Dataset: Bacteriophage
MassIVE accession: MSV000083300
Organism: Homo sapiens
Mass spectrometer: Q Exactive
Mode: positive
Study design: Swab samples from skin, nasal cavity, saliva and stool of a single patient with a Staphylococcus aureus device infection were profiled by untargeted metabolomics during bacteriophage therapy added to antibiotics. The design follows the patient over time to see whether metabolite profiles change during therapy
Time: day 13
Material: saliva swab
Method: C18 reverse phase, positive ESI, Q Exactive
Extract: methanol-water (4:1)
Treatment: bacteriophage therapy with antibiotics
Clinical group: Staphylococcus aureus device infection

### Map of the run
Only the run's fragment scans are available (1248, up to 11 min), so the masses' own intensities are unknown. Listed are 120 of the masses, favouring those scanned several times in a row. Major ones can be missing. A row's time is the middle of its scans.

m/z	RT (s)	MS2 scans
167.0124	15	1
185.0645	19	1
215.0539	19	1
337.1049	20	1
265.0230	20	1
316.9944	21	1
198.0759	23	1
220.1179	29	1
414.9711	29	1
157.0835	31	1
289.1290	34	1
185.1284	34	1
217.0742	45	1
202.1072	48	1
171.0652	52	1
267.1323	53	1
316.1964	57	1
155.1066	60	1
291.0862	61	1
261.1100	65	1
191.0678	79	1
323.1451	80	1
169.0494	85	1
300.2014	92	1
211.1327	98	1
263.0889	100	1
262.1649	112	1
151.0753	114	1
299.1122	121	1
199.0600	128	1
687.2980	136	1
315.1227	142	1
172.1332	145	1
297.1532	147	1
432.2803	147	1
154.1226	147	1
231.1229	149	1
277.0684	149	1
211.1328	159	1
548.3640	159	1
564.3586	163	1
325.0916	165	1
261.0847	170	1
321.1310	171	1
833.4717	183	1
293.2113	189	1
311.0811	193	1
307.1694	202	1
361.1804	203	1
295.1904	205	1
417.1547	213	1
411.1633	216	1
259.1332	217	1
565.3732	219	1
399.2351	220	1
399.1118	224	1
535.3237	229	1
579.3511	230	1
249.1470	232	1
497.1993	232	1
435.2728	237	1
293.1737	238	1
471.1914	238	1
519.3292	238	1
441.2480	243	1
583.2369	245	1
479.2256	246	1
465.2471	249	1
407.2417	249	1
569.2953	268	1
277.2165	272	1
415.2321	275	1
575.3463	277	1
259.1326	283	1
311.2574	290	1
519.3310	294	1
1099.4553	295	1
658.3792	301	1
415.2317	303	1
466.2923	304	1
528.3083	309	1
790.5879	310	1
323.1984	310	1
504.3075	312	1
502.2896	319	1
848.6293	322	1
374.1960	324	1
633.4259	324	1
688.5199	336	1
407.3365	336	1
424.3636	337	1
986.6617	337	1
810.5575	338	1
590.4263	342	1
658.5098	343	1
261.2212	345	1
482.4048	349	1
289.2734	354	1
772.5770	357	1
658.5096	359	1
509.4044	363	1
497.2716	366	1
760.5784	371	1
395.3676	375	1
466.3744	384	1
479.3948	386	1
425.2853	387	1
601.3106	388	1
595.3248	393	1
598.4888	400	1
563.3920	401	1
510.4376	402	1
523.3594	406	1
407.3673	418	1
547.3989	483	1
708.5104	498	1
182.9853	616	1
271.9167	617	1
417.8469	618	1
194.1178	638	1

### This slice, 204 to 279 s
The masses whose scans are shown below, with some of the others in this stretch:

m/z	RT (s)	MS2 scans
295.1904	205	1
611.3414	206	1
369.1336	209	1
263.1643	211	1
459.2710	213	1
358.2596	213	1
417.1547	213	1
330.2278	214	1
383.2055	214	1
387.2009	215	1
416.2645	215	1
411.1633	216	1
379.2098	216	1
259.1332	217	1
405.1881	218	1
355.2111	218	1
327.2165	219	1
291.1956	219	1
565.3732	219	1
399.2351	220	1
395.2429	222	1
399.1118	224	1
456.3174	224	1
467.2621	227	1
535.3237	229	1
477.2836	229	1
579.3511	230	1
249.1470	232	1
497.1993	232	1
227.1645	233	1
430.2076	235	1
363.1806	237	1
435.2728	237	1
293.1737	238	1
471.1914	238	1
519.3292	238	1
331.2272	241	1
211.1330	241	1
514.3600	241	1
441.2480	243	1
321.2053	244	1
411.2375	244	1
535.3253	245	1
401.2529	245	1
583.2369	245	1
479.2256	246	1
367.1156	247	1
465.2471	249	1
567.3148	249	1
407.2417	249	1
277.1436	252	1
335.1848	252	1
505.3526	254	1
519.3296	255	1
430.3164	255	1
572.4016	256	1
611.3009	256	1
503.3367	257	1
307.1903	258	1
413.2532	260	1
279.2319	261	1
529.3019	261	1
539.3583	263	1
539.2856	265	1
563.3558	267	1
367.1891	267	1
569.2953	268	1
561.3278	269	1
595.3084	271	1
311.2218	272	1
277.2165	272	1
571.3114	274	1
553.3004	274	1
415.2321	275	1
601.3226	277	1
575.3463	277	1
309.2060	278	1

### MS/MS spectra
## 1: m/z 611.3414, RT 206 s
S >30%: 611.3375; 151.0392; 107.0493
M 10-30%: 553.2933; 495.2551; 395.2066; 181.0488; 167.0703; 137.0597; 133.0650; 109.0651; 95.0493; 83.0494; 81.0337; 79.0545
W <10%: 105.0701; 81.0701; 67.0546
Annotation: Low-mass fragments fit 109.0651 C7H9O+, 107.0493 C7H7O+, 105.0701 C8H9+, 95.0493 C6H7O+, 83.0494 C5H7O+, 81.0701 C6H9+, 81.0337 C5H5O+, 79.0545 C6H7+, 67.0546 C5H7+. No confident formula. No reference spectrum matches.

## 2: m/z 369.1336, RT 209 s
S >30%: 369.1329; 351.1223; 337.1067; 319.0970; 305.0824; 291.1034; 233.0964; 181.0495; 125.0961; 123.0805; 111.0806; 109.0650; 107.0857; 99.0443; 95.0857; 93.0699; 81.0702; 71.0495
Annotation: Ion formula probably C21H21O6+.
Annotated peaks: m/z 71.0495 C4H7O+; m/z 81.0702 C6H9+; m/z 93.0699 C7H9+; m/z 95.0857 C7H11+; m/z 99.0443 C5H7O2+; m/z 107.0857 C8H11+; m/z 109.0650 C7H9O+; m/z 111.0806 C7H11O+; m/z 123.0805 C8H11O+; m/z 125.0961 C8H13O+; m/z 181.0495 C9H9O4+; m/z 233.0964 C17H13O+; m/z 319.0970 C20H15O4+; m/z 337.1067 C20H17O5+ (CH4O lost); m/z 351.1223 C21H19O5+ (H2O lost); m/z 369.1329 C21H21O6+ precursor

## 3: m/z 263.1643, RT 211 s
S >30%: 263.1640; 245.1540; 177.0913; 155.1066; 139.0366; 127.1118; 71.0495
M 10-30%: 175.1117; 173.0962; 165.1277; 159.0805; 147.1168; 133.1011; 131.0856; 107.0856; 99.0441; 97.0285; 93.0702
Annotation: Composition C16H23O3+; not identified further.
Annotated peaks: m/z 71.0495 C4H7O+; m/z 93.0702 C7H9+; m/z 97.0285 C5H5O2+; m/z 99.0441 C5H7O2+; m/z 107.0856 C8H11+; m/z 127.1118 C8H15O+; m/z 131.0856 C10H11+; m/z 133.1011 C10H13+; m/z 147.1168 C11H15+; m/z 155.1066 C9H15O2+; m/z 159.0805 C11H11O+; m/z 165.1277 C11H17O+ (C5H6O2 lost); m/z 173.0962 C12H13O+ (C4H10O2 lost); m/z 175.1117 C12H15O+ (C4H8O2 lost); m/z 177.0913 C11H13O2+ (C5H10O lost); m/z 245.1540 C16H21O2+ (H2O lost); m/z 263.1640 C16H23O3+ precursor

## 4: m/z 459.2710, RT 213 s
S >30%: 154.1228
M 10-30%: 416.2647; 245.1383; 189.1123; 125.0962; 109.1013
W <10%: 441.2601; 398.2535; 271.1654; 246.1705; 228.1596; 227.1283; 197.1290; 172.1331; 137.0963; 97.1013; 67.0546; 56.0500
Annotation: Likely formula C22H38N2O8 ([M+H]+, ion C22H39N2O8+).
Annotated peaks: m/z 56.0500 C3H6N+; m/z 67.0546 C5H7+; m/z 97.1013 C7H13+; m/z 109.1013 C8H13+; m/z 125.0962 C8H13O+; m/z 137.0963 C9H13O+; m/z 154.1228 C9H16NO+; m/z 172.1331 C9H18NO2+; m/z 189.1123 C9H17O4+; m/z 197.1290 C10H17N2O2+; m/z 227.1283 C12H19O4+; m/z 228.1596 C12H22NO3+; m/z 245.1383 C12H21O5+; m/z 246.1705 C12H24NO4+; m/z 271.1654 C13H23N2O4+; m/z 398.2535 C21H36NO6+ (CH3NO2 lost); m/z 416.2647 C21H38NO7+ (HNCO lost); m/z 441.2601 C22H37N2O7+ (H2O lost)

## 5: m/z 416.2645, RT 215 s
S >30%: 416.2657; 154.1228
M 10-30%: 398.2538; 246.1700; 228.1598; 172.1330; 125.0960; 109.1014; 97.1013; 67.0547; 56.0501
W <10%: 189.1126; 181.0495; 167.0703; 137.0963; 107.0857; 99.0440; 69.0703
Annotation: Composition C21H38NO7+; not identified further.
Annotated peaks: m/z 56.0501 C3H6N+; m/z 67.0547 C5H7+; m/z 69.0703 C5H9+; m/z 97.1013 C7H13+; m/z 99.0440 C5H7O2+; m/z 107.0857 C8H11+; m/z 109.1014 C8H13+; m/z 125.0960 C8H13O+; m/z 137.0963 C9H13O+; m/z 154.1228 C9H16NO+; m/z 167.0703 C9H11O3+; m/z 172.1330 C9H18NO2+; m/z 181.0495 C9H9O4+; m/z 189.1126 C9H17O4+; m/z 228.1598 C12H22NO3+; m/z 246.1700 C12H24NO4+; m/z 398.2538 C21H36NO6+ (H2O lost); m/z 416.2657 C21H38NO7+ precursor

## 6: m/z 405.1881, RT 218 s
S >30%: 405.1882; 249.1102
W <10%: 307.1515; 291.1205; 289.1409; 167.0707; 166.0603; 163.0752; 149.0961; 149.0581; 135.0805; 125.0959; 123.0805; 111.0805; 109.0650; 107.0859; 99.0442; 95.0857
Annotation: Likely formula C20H30O7 ([M+Na]+, ion C20H30NaO7+).
Candidates for C20H30O7 [M+Na]+, with the chance of each: Botcinin I, CCCCC(=O)C=CC(=O)OC1C(C)OC2(C)C(O)C(C)C(=O)OC2C1C: 0.24; not listed: 0.76
Annotated peaks: m/z 95.0857 C7H11+; m/z 99.0442 C5H7O2+; m/z 107.0859 C8H11+; m/z 109.0650 C7H9O+; m/z 111.0805 C7H11O+; m/z 123.0805 C8H11O+; m/z 125.0959 C8H13O+; m/z 135.0805 C9H11O+; m/z 149.0581 C7H10NaO2+; m/z 149.0961 C10H13O+; m/z 163.0752 C10H11O2+; m/z 167.0707 C9H11O3+; m/z 249.1102 C12H18NaO4+; m/z 289.1409 C15H22NaO4+; m/z 291.1205 C14H20NaO5+; m/z 307.1515 C15H24NaO5+ (C5H6O2 lost); m/z 405.1882 C20H30NaO7+ precursor

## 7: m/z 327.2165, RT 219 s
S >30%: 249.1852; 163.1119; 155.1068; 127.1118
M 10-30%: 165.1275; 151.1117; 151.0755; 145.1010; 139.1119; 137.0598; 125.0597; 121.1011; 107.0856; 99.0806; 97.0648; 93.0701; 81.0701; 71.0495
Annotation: Composition C18H31O5+; not identified further.
Annotated peaks: m/z 71.0495 C4H7O+; m/z 81.0701 C6H9+; m/z 93.0701 C7H9+; m/z 97.0648 C6H9O+; m/z 99.0806 C6H11O+; m/z 107.0856 C8H11+; m/z 121.1011 C9H13+; m/z 125.0597 C7H9O2+; m/z 127.1118 C8H15O+; m/z 137.0598 C8H9O2+; m/z 139.1119 C9H15O+; m/z 145.1010 C11H13+; m/z 151.0755 C9H11O2+; m/z 151.1117 C10H15O+; m/z 155.1068 C9H15O2+; m/z 163.1119 C11H15O+; m/z 165.1275 C11H17O+; m/z 249.1852 C16H25O2+ (C2H6O3 lost)

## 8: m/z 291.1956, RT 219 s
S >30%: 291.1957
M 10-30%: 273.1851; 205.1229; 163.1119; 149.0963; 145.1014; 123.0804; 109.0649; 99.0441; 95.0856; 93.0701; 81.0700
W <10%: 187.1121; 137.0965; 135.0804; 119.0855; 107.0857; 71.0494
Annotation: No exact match. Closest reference: 1,7,7-Trimethyl-1,2,3,3a,5a,6,7,8-Octahydrocyclopenta[c]pentalene-4-Carboxylic Acid, CC1CCC2C(C(=O)O)=CC3CC(C)(C)CC132 ([M+H]+ 235.1693), shifted by +56.0262 (+C3H4O). So [M+H]+ of C18H26O3. Treat the relationship as a lead only.
Annotated peaks: m/z 81.0700 C6H9+; m/z 93.0701 C7H9+; m/z 95.0856 C7H11+; m/z 99.0441 C5H7O2+; m/z 107.0857 C8H11+; m/z 119.0855 C9H11+; m/z 123.0804 C8H11O+; m/z 135.0804 C9H11O+; m/z 137.0965 C9H13O+; m/z 145.1014 C11H13+; m/z 149.0963 C10H13O+; m/z 163.1119 C11H15O+; m/z 187.1121 C13H15O+; m/z 205.1229 C13H17O2+ (C5H10O lost); m/z 273.1851 C18H25O2+ (H2O lost); m/z 291.1957 C18H27O3+ precursor

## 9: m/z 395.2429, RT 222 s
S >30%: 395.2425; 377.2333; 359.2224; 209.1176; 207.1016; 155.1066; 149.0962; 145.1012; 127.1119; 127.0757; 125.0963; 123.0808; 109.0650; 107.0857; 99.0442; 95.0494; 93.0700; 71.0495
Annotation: Ion formula probably C22H35O6+.
Annotated peaks: m/z 71.0495 C4H7O+; m/z 93.0700 C7H9+; m/z 95.0494 C6H7O+; m/z 99.0442 C5H7O2+; m/z 107.0857 C8H11+; m/z 109.0650 C7H9O+; m/z 123.0808 C8H11O+; m/z 125.0963 C8H13O+; m/z 127.0757 C7H11O2+; m/z 127.1119 C8H15O+; m/z 145.1012 C11H13+; m/z 149.0962 C10H13O+; m/z 155.1066 C9H15O2+; m/z 207.1016 C12H15O3+; m/z 209.1176 C12H17O3+; m/z 359.2224 C22H31O4+ (2 H2O lost); m/z 377.2333 C22H33O5+ (H2O lost); m/z 395.2425 C22H35O6+ precursor

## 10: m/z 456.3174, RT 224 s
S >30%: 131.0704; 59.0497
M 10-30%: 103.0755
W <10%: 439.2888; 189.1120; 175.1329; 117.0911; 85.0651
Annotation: Likely formula C21H42O9 ([M+NH4]+, ion C21H46NO9+).
Candidates for C21H42O9 [M+NH4]+, with the chance of each: CC(O)COC(C)COC(C)COC(C)COC(C)COC(C)COC(C)C(=O)O (in silico): 0.15; CC(O)COC(C)COC(C)COC(C)COC(C)COC(C)COCCC(=O)O: 0.05; not listed: 0.80
Annotated peaks: m/z 59.0497 C3H7O+; m/z 103.0755 C5H11O2+; m/z 117.0911 C6H13O2+; m/z 131.0704 C6H11O3+; m/z 189.1120 C9H17O4+

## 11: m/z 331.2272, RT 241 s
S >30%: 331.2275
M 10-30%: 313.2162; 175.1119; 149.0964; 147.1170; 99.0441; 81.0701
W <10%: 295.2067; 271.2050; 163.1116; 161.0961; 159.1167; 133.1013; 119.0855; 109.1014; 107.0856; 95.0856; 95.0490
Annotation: Composition C21H31O3+; not identified further.
Annotated peaks: m/z 81.0701 C6H9+; m/z 95.0490 C6H7O+; m/z 95.0856 C7H11+; m/z 99.0441 C5H7O2+; m/z 107.0856 C8H11+; m/z 109.1014 C8H13+; m/z 119.0855 C9H11+; m/z 133.1013 C10H13+; m/z 147.1170 C11H15+; m/z 149.0964 C10H13O+; m/z 159.1167 C12H15+; m/z 161.0961 C11H13O+; m/z 163.1116 C11H15O+; m/z 175.1119 C12H15O+; m/z 271.2050 C19H27O+ (C2H4O2 lost); m/z 295.2067 C21H27O+ (2 H2O lost); m/z 313.2162 C21H29O2+ (H2O lost); m/z 331.2275 C21H31O3+ precursor

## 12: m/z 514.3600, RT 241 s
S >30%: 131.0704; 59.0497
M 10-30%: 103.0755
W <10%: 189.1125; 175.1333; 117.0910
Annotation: Likely formula C24H48O10 ([M+NH4]+, ion C24H52NO10+).
Candidates for C24H48O10 [M+NH4]+, with the chance of each: CC(O)COC(C)COC(C)COC(C)COC(C)COC(C)COC(C)COC(C)C(=O)O (in silico): 0.16; CC(O)COC(C)COC(C)COC(C)C(=O)OC(C)COC(C)COC(C)COC(C)CO: 0.08; CC(O)COC(C)COC(C)COC(C)COC(C)COC(C)COC(C)COCCC(=O)O: 0.04; not listed: 0.72
Annotated peaks: m/z 59.0497 C3H7O+; m/z 103.0755 C5H11O2+; m/z 117.0910 C6H13O2+; m/z 131.0704 C6H11O3+; m/z 189.1125 C9H17O4+

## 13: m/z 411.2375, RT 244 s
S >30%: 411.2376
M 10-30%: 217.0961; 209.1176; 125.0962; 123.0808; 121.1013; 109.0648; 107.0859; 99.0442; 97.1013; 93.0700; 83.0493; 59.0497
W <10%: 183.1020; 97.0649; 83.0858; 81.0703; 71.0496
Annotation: Likely formula C22H34O7 ([M+H]+, ion C22H35O7+).
Candidates for C22H34O7 [M+H]+, with the chance of each: CC1(C)OCC2OC3CC4OC5CCCC(=O)OC5(C)CC4(C)OC3CCC2O1: 0.07; Botcinin K, CCCCCC=CC(=O)OC1C(C)C2OC(=O)C(C)C(O)C2(C)OC1(C)C(C)=O: 0.06; not listed: 0.87
Annotated peaks: m/z 59.0497 C3H7O+; m/z 71.0496 C4H7O+; m/z 81.0703 C6H9+; m/z 83.0493 C5H7O+; m/z 83.0858 C6H11+; m/z 93.0700 C7H9+; m/z 97.0649 C6H9O+; m/z 97.1013 C7H13+; m/z 99.0442 C5H7O2+; m/z 107.0859 C8H11+; m/z 109.0648 C7H9O+; m/z 121.1013 C9H13+; m/z 123.0808 C8H11O+; m/z 125.0962 C8H13O+; m/z 183.1020 C10H15O3+; m/z 209.1176 C12H17O3+; m/z 411.2376 C22H35O7+ precursor

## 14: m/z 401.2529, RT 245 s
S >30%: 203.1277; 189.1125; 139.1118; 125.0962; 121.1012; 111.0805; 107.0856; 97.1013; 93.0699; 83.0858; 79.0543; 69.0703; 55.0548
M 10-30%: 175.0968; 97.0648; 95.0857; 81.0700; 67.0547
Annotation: Likely formula C21H36O7 ([M+H]+, ion C21H37O7+).
Candidates for C21H36O7 [M+H]+, with the chance of each: Bonactin, CCC(O)CC1CCC(C(C)C(=O)OC(C)CC2CCC(C(C)C(=O)O)O2)O1: 0.10; not listed: 0.90
Annotated peaks: m/z 55.0548 C4H7+; m/z 67.0547 C5H7+; m/z 69.0703 C5H9+; m/z 79.0543 C6H7+; m/z 81.0700 C6H9+; m/z 83.0858 C6H11+; m/z 93.0699 C7H9+; m/z 95.0857 C7H11+; m/z 97.0648 C6H9O+; m/z 97.1013 C7H13+; m/z 107.0856 C8H11+; m/z 111.0805 C7H11O+; m/z 121.1012 C9H13+; m/z 125.0962 C8H13O+; m/z 139.1118 C9H15O+; m/z 175.0968 C8H15O4+; m/z 189.1125 C9H17O4+; m/z 203.1277 C10H19O4+

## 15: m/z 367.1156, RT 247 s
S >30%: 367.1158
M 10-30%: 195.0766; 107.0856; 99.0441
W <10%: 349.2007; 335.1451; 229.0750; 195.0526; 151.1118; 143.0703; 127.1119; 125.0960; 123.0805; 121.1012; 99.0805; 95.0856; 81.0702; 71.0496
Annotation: Low-mass fragments fit 151.1118 C10H15O+, 143.0703 C7H11O3+, 127.1119 C8H15O+, 125.0960 C8H13O+, 123.0805 C8H11O+, 121.1012 C9H13+, 107.0856 C8H11+, 99.0805 C6H11O+, 99.0441 C5H7O2+, 95.0856 C7H11+, 81.0702 C6H9+, 71.0496 C4H7O+. Ranked ion formulas (unconfirmed): C13H23N2O8S+ 0.08. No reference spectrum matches.

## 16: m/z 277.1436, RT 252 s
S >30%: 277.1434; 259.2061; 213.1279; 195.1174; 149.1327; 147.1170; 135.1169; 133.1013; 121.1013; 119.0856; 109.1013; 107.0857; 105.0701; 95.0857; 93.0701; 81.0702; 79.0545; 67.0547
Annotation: Ion formula probably C16H21O4+.
Annotated peaks: m/z 67.0547 C5H7+; m/z 79.0545 C6H7+; m/z 81.0702 C6H9+; m/z 93.0701 C7H9+; m/z 95.0857 C7H11+; m/z 105.0701 C8H9+; m/z 107.0857 C8H11+; m/z 109.1013 C8H13+; m/z 119.0856 C9H11+; m/z 121.1013 C9H13+; m/z 133.1013 C10H13+; m/z 135.1169 C10H15+; m/z 147.1170 C11H15+; m/z 149.1327 C11H17+; m/z 195.1174 C15H15+; m/z 213.1279 C15H17O+ (CH2O2 + H2O lost); m/z 277.1434 C16H21O4+ precursor

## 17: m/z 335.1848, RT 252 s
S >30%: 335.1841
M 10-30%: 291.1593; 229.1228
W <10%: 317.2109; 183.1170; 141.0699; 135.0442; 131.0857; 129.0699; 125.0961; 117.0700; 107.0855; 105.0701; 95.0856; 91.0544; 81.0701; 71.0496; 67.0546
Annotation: The ion is best explained as C19H27O5+.
Annotated peaks: m/z 67.0546 C5H7+; m/z 71.0496 C4H7O+; m/z 81.0701 C6H9+; m/z 91.0544 C7H7+; m/z 95.0856 C7H11+; m/z 105.0701 C8H9+; m/z 107.0855 C8H11+; m/z 117.0700 C9H9+; m/z 125.0961 C8H13O+; m/z 129.0699 C10H9+; m/z 131.0857 C10H11+; m/z 135.0442 C8H7O2+; m/z 141.0699 C11H9+; m/z 183.1170 C14H15+; m/z 229.1228 C15H17O2+; m/z 291.1593 C17H23O4+ (C2H4O lost); m/z 335.1841 C19H27O5+ precursor

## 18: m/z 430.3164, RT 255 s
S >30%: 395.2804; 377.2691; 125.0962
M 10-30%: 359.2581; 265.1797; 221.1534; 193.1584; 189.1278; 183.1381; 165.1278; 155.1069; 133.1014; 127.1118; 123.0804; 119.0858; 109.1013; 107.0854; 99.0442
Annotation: Likely formula C23H40O6 ([M+NH4]+, ion C23H44NO6+).
Annotated peaks: m/z 99.0442 C5H7O2+; m/z 107.0854 C8H11+; m/z 109.1013 C8H13+; m/z 119.0858 C9H11+; m/z 123.0804 C8H11O+; m/z 125.0962 C8H13O+; m/z 127.1118 C8H15O+; m/z 133.1014 C10H13+; m/z 155.1069 C9H15O2+; m/z 165.1278 C11H17O+; m/z 183.1381 C11H19O2+; m/z 189.1278 C13H17O+; m/z 193.1584 C13H21O+; m/z 221.1534 C14H21O2+; m/z 359.2581 C23H35O3+; m/z 377.2691 C23H37O4+ (2 H2O + NH3 lost); m/z 395.2804 C23H39O5+ (H2O + NH3 lost)

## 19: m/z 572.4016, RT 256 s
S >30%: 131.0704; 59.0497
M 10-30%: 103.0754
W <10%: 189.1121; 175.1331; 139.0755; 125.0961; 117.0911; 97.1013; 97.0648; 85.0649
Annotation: Likely formula C27H54O11 ([M+NH4]+, ion C27H58NO11+).
Candidates for C27H54O11 [M+NH4]+, with the chance of each: CC(O)COC(C)COC(C)COC(C)COC(C)COC(C)COC(C)COC(C)COC(C)C(=O)O (in silico): 0.10; CC(O)COC(C)COC(C)COC(C)C(=O)OC(C)COC(C)COC(C)COC(C)COC(C)CO: 0.08; CC(O)COC(C)COC(C)COC(C)COC(C)COC(C)COC(C)COC(C)COCCC(=O)O: 0.07; not listed: 0.75
Annotated peaks: m/z 59.0497 C3H7O+; m/z 97.0648 C6H9O+; m/z 103.0754 C5H11O2+; m/z 117.0911 C6H13O2+; m/z 125.0961 C8H13O+; m/z 131.0704 C6H11O3+; m/z 189.1121 C9H17O4+

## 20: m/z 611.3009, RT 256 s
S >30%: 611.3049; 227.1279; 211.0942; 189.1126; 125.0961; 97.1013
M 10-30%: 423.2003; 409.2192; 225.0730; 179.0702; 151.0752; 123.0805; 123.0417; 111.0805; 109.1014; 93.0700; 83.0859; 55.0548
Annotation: Low-mass fragments fit 125.0961 C8H13O+, 123.0805 C8H11O+, 111.0805 C7H11O+, 109.1014 C8H13+, 97.1013 C7H13+, 93.0700 C7H9+, 83.0859 C6H11+. Ranked ion formulas (unconfirmed): C33H48NaO7S+ 0.27. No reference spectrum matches.

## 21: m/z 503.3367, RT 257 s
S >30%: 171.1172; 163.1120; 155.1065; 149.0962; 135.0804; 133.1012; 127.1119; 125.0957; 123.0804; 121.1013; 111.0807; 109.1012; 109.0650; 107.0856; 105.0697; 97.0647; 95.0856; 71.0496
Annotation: Composition C30H47O6+; not identified further.
Annotated peaks: m/z 71.0496 C4H7O+; m/z 95.0856 C7H11+; m/z 97.0647 C6H9O+; m/z 105.0697 C8H9+; m/z 107.0856 C8H11+; m/z 109.0650 C7H9O+; m/z 109.1012 C8H13+; m/z 111.0807 C7H11O+; m/z 121.1013 C9H13+; m/z 123.0804 C8H11O+; m/z 125.0957 C8H13O+; m/z 127.1119 C8H15O+; m/z 133.1012 C10H13+; m/z 135.0804 C9H11O+; m/z 149.0962 C10H13O+; m/z 155.1065 C9H15O2+; m/z 163.1120 C11H15O+; m/z 171.1172 C13H15+

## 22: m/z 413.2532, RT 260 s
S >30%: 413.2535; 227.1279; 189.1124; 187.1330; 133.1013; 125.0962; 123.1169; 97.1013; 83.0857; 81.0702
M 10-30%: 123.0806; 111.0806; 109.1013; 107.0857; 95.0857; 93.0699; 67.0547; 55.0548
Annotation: Ion formula probably C22H37O7+.
Annotated peaks: m/z 55.0548 C4H7+; m/z 67.0547 C5H7+; m/z 81.0702 C6H9+; m/z 83.0857 C6H11+; m/z 93.0699 C7H9+; m/z 95.0857 C7H11+; m/z 97.1013 C7H13+; m/z 107.0857 C8H11+; m/z 109.1013 C8H13+; m/z 111.0806 C7H11O+; m/z 123.0806 C8H11O+; m/z 123.1169 C9H15+; m/z 125.0962 C8H13O+; m/z 133.1013 C10H13+; m/z 187.1330 C10H19O3+; m/z 189.1124 C9H17O4+; m/z 227.1279 C12H19O4+; m/z 413.2535 C22H37O7+ precursor

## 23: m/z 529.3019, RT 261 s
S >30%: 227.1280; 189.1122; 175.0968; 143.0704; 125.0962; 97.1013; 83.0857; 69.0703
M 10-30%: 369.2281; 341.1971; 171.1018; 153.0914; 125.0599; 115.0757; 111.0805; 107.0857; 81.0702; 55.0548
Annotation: Ion formula probably C27H45O10+. Another ion of the same compound would help confirm this.
Annotated peaks: m/z 55.0548 C4H7+; m/z 69.0703 C5H9+; m/z 81.0702 C6H9+; m/z 83.0857 C6H11+; m/z 97.1013 C7H13+; m/z 107.0857 C8H11+; m/z 111.0805 C7H11O+; m/z 115.0757 C6H11O2+; m/z 125.0599 C7H9O2+; m/z 125.0962 C8H13O+; m/z 143.0704 C7H11O3+; m/z 153.0914 C9H13O2+; m/z 171.1018 C9H15O3+; m/z 175.0968 C8H15O4+; m/z 189.1122 C9H17O4+; m/z 227.1280 C12H19O4+; m/z 341.1971 C18H29O6+; m/z 369.2281 C20H33O6+

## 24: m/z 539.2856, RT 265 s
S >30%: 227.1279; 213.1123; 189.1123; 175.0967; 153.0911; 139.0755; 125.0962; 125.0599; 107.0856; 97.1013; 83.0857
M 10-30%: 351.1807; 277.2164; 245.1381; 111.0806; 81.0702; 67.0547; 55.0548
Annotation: Composition C28H43O10+; not identified further.
Annotated peaks: m/z 55.0548 C4H7+; m/z 67.0547 C5H7+; m/z 81.0702 C6H9+; m/z 83.0857 C6H11+; m/z 97.1013 C7H13+; m/z 107.0856 C8H11+; m/z 111.0806 C7H11O+; m/z 125.0599 C7H9O2+; m/z 125.0962 C8H13O+; m/z 139.0755 C8H11O2+; m/z 153.0911 C9H13O2+; m/z 175.0967 C8H15O4+; m/z 189.1123 C9H17O4+; m/z 213.1123 C11H17O4+; m/z 227.1279 C12H19O4+; m/z 245.1381 C12H21O5+; m/z 277.2164 C18H29O2+; m/z 351.1807 C19H27O6+

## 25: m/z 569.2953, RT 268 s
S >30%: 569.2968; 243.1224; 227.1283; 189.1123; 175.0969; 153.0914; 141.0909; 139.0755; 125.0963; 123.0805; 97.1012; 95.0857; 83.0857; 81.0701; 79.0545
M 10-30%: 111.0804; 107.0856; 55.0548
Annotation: Composition C29H45O11+; not identified further.
Annotated peaks: m/z 55.0548 C4H7+; m/z 79.0545 C6H7+; m/z 81.0701 C6H9+; m/z 83.0857 C6H11+; m/z 95.0857 C7H11+; m/z 97.1012 C7H13+; m/z 107.0856 C8H11+; m/z 111.0804 C7H11O+; m/z 123.0805 C8H11O+; m/z 125.0963 C8H13O+; m/z 139.0755 C8H11O2+; m/z 141.0909 C8H13O2+; m/z 153.0914 C9H13O2+; m/z 175.0969 C8H15O4+; m/z 189.1123 C9H17O4+; m/z 227.1283 C12H19O4+; m/z 243.1224 C12H19O5+; m/z 569.2968 C29H45O11+ precursor

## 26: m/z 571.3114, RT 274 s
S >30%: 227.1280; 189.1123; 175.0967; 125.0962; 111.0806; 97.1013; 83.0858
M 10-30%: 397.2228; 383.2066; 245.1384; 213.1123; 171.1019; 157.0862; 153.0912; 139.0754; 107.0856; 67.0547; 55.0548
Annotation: Ion formula probably C29H47O11+.
Annotated peaks: m/z 55.0548 C4H7+; m/z 67.0547 C5H7+; m/z 83.0858 C6H11+; m/z 97.1013 C7H13+; m/z 107.0856 C8H11+; m/z 111.0806 C7H11O+; m/z 125.0962 C8H13O+; m/z 139.0754 C8H11O2+; m/z 153.0912 C9H13O2+; m/z 157.0862 C8H13O3+; m/z 171.1019 C9H15O3+; m/z 175.0967 C8H15O4+; m/z 189.1123 C9H17O4+; m/z 213.1123 C11H17O4+; m/z 227.1280 C12H19O4+; m/z 245.1384 C12H21O5+; m/z 383.2066 C20H31O7+; m/z 397.2228 C21H33O7+

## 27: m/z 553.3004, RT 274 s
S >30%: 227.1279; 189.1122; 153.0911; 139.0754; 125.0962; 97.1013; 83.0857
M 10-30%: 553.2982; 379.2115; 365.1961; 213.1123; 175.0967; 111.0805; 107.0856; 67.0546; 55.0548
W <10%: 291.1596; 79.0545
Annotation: Ion formula probably C29H45O10+. Another ion of the same compound would help confirm this.
Annotated peaks: m/z 55.0548 C4H7+; m/z 67.0546 C5H7+; m/z 79.0545 C6H7+; m/z 83.0857 C6H11+; m/z 97.1013 C7H13+; m/z 107.0856 C8H11+; m/z 111.0805 C7H11O+; m/z 125.0962 C8H13O+; m/z 139.0754 C8H11O2+; m/z 153.0911 C9H13O2+; m/z 175.0967 C8H15O4+; m/z 189.1122 C9H17O4+; m/z 213.1123 C11H17O4+; m/z 227.1279 C12H19O4+; m/z 291.1596 C17H23O4+; m/z 365.1961 C20H29O6+; m/z 379.2115 C21H31O6+; m/z 553.2982 C29H45O10+ precursor

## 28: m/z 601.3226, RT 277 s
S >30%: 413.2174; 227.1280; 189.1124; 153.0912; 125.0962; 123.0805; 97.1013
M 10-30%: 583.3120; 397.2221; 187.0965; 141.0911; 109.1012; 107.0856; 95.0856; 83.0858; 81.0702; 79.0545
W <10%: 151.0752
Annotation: Likely formula C30H48O12 ([M+H]+, ion C30H49O12+).
Annotated peaks: m/z 79.0545 C6H7+; m/z 81.0702 C6H9+; m/z 83.0858 C6H11+; m/z 95.0856 C7H11+; m/z 97.1013 C7H13+; m/z 107.0856 C8H11+; m/z 109.1012 C8H13+; m/z 123.0805 C8H11O+; m/z 125.0962 C8H13O+; m/z 141.0911 C8H13O2+; m/z 151.0752 C9H11O2+; m/z 153.0912 C9H13O2+; m/z 187.0965 C9H15O4+; m/z 189.1124 C9H17O4+; m/z 227.1280 C12H19O4+; m/z 397.2221 C21H33O7+; m/z 413.2174 C21H33O8+; m/z 583.3120 C30H47O11+ (H2O lost)

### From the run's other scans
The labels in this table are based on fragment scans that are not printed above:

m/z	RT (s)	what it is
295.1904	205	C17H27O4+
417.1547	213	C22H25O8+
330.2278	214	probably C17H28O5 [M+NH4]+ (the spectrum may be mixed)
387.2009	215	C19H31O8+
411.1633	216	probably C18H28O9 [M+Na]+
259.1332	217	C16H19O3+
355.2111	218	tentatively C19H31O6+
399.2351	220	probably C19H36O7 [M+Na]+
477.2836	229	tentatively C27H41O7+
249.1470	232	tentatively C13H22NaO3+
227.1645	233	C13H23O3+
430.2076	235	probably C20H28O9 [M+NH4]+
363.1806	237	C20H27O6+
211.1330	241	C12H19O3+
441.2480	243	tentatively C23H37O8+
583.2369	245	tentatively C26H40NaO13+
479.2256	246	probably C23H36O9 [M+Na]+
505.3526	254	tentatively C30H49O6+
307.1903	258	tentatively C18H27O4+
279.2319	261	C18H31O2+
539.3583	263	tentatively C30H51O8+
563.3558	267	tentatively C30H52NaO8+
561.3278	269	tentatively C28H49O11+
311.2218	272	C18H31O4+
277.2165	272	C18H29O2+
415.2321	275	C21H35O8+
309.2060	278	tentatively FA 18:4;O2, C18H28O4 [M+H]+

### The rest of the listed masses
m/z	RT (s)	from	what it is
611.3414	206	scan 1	unknown
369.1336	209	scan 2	tentatively C21H21O6+
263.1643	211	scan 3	C16H23O3+
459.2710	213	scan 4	probably C22H38N2O8 [M+H]+
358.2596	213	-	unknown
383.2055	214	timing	probably [M+H]+ of the molecule that gives 405.1881 (C20H30O7)
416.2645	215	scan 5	C21H38NO7+
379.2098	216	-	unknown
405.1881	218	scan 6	probably C20H30O7 [M+Na]+
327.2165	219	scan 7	C18H31O5+
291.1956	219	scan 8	probably C18H26O3 [M+H]+
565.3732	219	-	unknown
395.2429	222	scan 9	tentatively C22H35O6+
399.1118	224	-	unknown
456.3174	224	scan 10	probably C21H42O9 [M+NH4]+
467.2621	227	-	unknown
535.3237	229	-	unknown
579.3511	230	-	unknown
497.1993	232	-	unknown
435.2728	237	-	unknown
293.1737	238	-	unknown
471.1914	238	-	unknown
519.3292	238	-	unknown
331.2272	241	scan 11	C21H31O3+
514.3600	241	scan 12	probably C24H48O10 [M+NH4]+
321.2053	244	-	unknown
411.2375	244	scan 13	probably C22H34O7 [M+H]+
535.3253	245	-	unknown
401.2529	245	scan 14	probably C21H36O7 [M+H]+
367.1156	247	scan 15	unknown
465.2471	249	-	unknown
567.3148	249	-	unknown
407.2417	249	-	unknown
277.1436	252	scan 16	tentatively C16H21O4+
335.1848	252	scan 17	C19H27O5+
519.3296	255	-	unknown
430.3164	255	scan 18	probably C23H40O6 [M+NH4]+
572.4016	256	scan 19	probably C27H54O11 [M+NH4]+
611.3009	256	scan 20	unknown
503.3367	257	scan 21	C30H47O6+
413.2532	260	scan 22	tentatively C22H37O7+
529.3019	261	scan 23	tentatively C27H45O10+
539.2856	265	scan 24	C28H43O10+
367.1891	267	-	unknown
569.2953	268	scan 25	C29H45O11+
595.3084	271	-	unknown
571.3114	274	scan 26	tentatively C29H47O11+
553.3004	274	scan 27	tentatively C29H45O10+
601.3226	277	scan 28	probably C30H48O12 [M+H]+
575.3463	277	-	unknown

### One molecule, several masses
- At 218 s, 2 masses probably come from one molecule, C20H30O7: 405.1881 [M+Na]+ and 383.2055 [M+H]+.